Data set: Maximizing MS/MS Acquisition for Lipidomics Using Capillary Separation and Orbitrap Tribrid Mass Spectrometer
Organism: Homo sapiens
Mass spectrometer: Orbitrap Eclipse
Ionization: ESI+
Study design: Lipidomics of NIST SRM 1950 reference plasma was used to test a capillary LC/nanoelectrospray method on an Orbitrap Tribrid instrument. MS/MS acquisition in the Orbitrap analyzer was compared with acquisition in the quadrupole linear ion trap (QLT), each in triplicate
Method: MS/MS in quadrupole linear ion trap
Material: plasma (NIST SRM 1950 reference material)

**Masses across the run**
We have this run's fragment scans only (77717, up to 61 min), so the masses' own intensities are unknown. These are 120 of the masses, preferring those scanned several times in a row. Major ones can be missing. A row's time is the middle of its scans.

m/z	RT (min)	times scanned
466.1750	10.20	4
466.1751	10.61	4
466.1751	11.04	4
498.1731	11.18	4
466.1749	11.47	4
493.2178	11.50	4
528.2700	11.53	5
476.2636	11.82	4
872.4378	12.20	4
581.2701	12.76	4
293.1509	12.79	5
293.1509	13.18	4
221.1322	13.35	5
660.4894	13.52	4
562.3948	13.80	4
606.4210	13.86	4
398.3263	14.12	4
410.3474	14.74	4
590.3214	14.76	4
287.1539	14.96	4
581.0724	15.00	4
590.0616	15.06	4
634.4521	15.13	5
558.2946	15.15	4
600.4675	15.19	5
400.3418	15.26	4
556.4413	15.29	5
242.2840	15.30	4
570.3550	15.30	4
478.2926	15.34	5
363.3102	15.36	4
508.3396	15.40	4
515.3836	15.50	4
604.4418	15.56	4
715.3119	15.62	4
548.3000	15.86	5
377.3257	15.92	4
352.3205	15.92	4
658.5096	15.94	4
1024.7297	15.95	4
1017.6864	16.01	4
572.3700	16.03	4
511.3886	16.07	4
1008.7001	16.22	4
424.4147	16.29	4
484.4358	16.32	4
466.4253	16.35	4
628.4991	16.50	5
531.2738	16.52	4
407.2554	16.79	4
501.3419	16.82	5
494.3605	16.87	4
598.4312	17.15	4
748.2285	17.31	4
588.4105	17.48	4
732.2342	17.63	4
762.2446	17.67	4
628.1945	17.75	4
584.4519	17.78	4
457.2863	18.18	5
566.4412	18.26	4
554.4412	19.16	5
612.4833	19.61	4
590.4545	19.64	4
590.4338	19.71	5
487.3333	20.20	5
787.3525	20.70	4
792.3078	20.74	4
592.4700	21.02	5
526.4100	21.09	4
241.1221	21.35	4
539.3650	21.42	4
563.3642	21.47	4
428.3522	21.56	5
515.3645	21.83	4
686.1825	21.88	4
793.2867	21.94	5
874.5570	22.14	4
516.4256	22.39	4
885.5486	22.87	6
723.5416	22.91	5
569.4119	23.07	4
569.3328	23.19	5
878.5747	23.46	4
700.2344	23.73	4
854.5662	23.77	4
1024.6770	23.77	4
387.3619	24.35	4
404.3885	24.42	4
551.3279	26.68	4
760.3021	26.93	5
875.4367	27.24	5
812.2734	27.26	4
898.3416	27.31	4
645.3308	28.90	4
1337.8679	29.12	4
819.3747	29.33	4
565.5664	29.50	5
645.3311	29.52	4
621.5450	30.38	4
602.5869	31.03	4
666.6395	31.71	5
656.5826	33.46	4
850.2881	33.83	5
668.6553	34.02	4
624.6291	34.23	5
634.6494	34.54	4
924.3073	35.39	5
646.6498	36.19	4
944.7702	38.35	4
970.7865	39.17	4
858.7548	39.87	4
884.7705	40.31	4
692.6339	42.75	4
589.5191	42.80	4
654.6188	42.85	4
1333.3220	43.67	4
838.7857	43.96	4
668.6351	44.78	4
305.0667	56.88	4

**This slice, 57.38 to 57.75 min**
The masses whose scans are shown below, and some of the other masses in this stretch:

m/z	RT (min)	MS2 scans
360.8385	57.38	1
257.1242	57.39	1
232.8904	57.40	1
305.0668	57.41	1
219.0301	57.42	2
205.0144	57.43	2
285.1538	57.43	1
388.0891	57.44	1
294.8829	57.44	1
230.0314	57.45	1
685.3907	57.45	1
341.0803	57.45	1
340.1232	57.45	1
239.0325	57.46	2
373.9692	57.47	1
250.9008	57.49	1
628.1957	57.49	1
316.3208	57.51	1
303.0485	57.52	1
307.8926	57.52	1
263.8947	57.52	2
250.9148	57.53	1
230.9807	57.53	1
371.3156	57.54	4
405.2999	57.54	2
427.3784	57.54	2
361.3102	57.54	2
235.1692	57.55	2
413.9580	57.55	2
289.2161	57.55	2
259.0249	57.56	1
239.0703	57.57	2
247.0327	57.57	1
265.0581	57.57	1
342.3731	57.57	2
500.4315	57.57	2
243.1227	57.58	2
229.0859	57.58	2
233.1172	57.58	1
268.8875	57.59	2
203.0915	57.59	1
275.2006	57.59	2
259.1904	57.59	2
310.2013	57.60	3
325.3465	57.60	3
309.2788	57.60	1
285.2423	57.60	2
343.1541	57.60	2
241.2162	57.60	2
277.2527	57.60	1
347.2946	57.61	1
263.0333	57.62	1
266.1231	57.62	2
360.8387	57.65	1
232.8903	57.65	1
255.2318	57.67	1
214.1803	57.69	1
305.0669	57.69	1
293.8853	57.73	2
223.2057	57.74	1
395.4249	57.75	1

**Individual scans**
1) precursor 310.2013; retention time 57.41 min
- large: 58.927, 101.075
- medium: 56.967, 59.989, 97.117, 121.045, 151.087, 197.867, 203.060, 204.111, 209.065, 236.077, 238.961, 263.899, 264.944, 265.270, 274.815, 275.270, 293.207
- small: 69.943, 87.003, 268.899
Tentative composition C17H28NO4+. Much of the strong signal is not assigned to this ion.

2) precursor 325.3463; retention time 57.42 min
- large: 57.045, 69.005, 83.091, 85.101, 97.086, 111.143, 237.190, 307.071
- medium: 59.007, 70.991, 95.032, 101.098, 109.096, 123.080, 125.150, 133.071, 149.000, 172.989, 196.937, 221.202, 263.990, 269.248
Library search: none. No formula scored well.

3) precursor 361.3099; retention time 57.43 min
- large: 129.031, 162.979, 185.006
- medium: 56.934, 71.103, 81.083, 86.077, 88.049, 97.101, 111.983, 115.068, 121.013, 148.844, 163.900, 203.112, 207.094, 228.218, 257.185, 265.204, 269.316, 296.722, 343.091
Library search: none. No formula scored well.

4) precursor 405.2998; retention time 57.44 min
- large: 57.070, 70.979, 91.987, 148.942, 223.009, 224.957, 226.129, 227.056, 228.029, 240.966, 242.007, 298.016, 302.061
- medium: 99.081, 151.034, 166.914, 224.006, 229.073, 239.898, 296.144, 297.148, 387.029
Tentative composition C25H41O4+. Much of the strong signal is not assigned to this ion.

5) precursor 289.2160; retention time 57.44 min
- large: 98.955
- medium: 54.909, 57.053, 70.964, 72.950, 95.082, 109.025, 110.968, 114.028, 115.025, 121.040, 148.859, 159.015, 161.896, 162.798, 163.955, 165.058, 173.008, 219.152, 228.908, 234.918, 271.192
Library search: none. No formula scored well.

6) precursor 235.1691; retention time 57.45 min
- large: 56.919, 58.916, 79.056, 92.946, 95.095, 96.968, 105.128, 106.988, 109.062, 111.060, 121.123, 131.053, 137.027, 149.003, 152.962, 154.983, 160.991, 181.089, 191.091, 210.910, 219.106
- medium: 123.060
Tentative composition C15H23O2+. Much of the strong signal is not assigned to this ion.

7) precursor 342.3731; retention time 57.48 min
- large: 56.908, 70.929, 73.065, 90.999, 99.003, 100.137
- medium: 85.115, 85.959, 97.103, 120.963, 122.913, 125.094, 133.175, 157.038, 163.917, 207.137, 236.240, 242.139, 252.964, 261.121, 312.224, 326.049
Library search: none. No formula scored well.

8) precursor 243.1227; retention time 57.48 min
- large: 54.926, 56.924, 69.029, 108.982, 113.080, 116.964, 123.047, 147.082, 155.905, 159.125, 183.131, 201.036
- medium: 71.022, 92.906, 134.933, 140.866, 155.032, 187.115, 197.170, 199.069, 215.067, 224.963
Tentative composition C12H19O5+. This ion alone may not settle the call. Much of the strong signal is not assigned to this ion.

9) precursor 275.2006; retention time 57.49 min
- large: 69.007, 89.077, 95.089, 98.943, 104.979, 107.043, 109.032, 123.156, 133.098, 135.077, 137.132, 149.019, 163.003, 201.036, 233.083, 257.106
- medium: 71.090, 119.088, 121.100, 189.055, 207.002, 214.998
Fragment formulas: 137.132 C10H17+, 121.100 C9H13+. Tentative composition C18H27O2+. Much of the strong signal is not assigned to this ion.

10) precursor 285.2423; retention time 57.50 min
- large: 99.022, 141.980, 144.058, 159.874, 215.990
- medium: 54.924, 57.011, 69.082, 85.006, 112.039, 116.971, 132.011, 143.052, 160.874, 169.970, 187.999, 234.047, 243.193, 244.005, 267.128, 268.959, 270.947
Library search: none. No formula scored well.

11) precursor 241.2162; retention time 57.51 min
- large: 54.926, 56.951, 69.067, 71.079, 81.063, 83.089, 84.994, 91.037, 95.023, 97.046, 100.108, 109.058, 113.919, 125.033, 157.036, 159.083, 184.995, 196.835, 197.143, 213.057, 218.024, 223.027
Tentative composition C15H29O2+. Much of the strong signal is not assigned to this ion.

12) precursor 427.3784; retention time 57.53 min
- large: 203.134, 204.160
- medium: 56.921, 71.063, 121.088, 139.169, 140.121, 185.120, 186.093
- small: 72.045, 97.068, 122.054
Ion formula C26H51O4+; adduct and structure open. This scan alone may not settle the call. Much of the strong signal is not assigned to this ion.

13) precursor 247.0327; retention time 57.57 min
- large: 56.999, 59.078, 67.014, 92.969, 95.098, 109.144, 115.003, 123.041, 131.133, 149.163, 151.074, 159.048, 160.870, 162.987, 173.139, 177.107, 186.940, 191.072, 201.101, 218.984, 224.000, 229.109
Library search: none. No formula scored well.

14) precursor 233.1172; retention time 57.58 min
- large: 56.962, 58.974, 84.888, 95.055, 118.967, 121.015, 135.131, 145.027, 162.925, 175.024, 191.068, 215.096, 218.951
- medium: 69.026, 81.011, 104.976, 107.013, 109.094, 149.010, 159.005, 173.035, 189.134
Tentative composition C14H17O3+. This ion alone may not settle the call. Much of the strong signal is not assigned to this ion.

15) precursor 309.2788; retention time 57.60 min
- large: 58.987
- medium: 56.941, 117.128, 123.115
Tentative composition C20H37O2+. Much of the strong signal is not assigned to this ion.

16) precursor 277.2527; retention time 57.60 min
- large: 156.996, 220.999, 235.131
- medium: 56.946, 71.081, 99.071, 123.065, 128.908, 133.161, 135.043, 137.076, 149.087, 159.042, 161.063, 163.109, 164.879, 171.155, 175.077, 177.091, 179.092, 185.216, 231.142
Tentative composition C19H33O+. Much of the strong signal is not assigned to this ion.

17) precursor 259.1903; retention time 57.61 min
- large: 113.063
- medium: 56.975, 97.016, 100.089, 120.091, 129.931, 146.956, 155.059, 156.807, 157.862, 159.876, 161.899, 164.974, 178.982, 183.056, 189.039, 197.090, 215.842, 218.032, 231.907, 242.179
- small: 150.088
Tentative composition C14H27O4+. Much of the strong signal is not assigned to this ion.

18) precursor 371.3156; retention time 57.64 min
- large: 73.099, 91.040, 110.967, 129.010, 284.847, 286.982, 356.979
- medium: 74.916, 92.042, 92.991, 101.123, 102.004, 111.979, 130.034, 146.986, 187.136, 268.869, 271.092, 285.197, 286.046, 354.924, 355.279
Tentative composition C22H43O4+. This ion alone may not settle the call. Much of the strong signal is not assigned to this ion.

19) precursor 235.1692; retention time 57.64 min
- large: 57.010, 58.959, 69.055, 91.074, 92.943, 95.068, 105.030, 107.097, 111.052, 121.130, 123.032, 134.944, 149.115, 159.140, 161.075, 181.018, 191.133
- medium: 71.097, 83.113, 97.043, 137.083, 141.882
Tentative composition C15H23O2+. Much of the strong signal is not assigned to this ion.

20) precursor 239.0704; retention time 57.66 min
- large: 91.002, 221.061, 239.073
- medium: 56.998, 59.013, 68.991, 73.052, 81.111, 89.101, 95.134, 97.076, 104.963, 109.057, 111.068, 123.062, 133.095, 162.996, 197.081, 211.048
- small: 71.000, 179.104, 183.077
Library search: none. No formula scored well.

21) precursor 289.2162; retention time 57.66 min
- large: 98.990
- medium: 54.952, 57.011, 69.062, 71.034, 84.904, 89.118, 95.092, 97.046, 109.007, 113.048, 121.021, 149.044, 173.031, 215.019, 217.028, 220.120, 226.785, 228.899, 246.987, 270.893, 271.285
Tentative composition C19H29O2+. Much of the strong signal is not assigned to this ion.

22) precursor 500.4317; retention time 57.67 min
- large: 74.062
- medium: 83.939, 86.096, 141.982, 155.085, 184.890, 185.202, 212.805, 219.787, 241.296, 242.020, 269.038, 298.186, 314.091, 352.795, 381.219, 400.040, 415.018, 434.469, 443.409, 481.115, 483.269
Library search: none. No formula scored well.

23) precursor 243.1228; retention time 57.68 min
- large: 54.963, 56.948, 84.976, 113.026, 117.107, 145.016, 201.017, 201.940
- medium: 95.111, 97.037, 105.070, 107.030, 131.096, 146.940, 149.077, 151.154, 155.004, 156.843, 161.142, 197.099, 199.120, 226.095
Tentative composition C12H19O5+. This ion alone may not settle the call. Much of the strong signal is not assigned to this ion.

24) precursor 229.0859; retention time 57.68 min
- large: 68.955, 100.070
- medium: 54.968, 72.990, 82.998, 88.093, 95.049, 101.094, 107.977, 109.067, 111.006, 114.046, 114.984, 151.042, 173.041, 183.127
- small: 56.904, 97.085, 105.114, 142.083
Tentative composition C14H13O3+. Much of the strong signal is not assigned to this ion.

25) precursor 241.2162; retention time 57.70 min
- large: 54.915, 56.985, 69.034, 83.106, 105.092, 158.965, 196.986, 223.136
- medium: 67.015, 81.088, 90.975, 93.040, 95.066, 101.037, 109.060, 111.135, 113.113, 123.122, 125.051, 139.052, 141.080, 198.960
Tentative composition C15H29O2+. Much of the strong signal is not assigned to this ion.

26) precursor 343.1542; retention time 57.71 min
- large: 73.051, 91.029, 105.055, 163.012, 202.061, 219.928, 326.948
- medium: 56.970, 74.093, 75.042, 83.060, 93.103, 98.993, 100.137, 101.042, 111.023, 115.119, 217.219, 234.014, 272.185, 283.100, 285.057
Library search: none. No formula scored well.

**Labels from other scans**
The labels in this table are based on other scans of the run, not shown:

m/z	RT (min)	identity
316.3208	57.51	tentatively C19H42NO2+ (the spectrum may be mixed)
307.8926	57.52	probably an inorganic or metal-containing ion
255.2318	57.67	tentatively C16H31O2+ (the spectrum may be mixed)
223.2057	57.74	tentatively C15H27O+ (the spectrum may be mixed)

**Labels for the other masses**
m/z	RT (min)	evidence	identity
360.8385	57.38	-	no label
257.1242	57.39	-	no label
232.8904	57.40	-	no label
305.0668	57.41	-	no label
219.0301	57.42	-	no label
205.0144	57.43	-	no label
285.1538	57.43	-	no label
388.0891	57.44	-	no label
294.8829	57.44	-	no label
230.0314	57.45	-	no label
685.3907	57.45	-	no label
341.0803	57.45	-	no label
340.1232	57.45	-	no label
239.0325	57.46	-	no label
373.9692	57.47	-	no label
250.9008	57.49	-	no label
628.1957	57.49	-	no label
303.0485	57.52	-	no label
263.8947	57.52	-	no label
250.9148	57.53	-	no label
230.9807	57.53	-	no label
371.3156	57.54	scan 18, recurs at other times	tentatively C22H43O4+ (the spectrum may be mixed) (perhaps background, or a peak's tail)
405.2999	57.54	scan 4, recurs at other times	tentatively C25H41O4+ (the spectrum may be mixed) (perhaps background, or a peak's tail)
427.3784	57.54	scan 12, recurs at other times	probably C26H51O4+ (the spectrum may be mixed) (perhaps background, or a peak's tail)
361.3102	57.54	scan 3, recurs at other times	no label (perhaps background, or a peak's tail)
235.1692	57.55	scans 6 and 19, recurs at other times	tentatively C15H23O2+ (the spectrum may be mixed) (perhaps background, or a peak's tail)
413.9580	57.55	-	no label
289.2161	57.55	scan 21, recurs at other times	tentatively C19H29O2+ (the spectrum may be mixed) (perhaps background, or a peak's tail)
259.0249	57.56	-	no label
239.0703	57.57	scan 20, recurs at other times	no label (perhaps background, or a peak's tail)
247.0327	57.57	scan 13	no label
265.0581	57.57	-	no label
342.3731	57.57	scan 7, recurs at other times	no label (perhaps background, or a peak's tail)
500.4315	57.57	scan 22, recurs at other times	no label (perhaps background, or a peak's tail)
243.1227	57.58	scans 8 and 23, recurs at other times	tentatively C12H19O5+ (the spectrum may be mixed) (perhaps background, or a peak's tail)
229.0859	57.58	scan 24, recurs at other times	tentatively C14H13O3+ (the spectrum may be mixed) (perhaps background, or a peak's tail)
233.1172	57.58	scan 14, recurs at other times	tentatively C14H17O3+ (the spectrum may be mixed) (perhaps background, or a peak's tail)
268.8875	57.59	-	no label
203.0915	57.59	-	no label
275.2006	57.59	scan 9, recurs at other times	tentatively C18H27O2+ (the spectrum may be mixed) (perhaps background, or a peak's tail)
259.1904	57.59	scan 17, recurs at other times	tentatively C14H27O4+ (the spectrum may be mixed) (perhaps background, or a peak's tail)
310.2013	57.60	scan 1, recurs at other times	tentatively C17H28NO4+ (the spectrum may be mixed) (perhaps background, or a peak's tail)
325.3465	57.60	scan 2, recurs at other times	no label (perhaps background, or a peak's tail)
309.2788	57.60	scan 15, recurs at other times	tentatively C20H37O2+ (the spectrum may be mixed) (perhaps background, or a peak's tail)
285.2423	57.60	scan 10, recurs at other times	no label (perhaps background, or a peak's tail)
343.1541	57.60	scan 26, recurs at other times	no label (perhaps background, or a peak's tail)
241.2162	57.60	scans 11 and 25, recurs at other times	tentatively C15H29O2+ (the spectrum may be mixed) (perhaps background, or a peak's tail)
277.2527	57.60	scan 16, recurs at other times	tentatively C19H33O+ (the spectrum may be mixed) (perhaps background, or a peak's tail)
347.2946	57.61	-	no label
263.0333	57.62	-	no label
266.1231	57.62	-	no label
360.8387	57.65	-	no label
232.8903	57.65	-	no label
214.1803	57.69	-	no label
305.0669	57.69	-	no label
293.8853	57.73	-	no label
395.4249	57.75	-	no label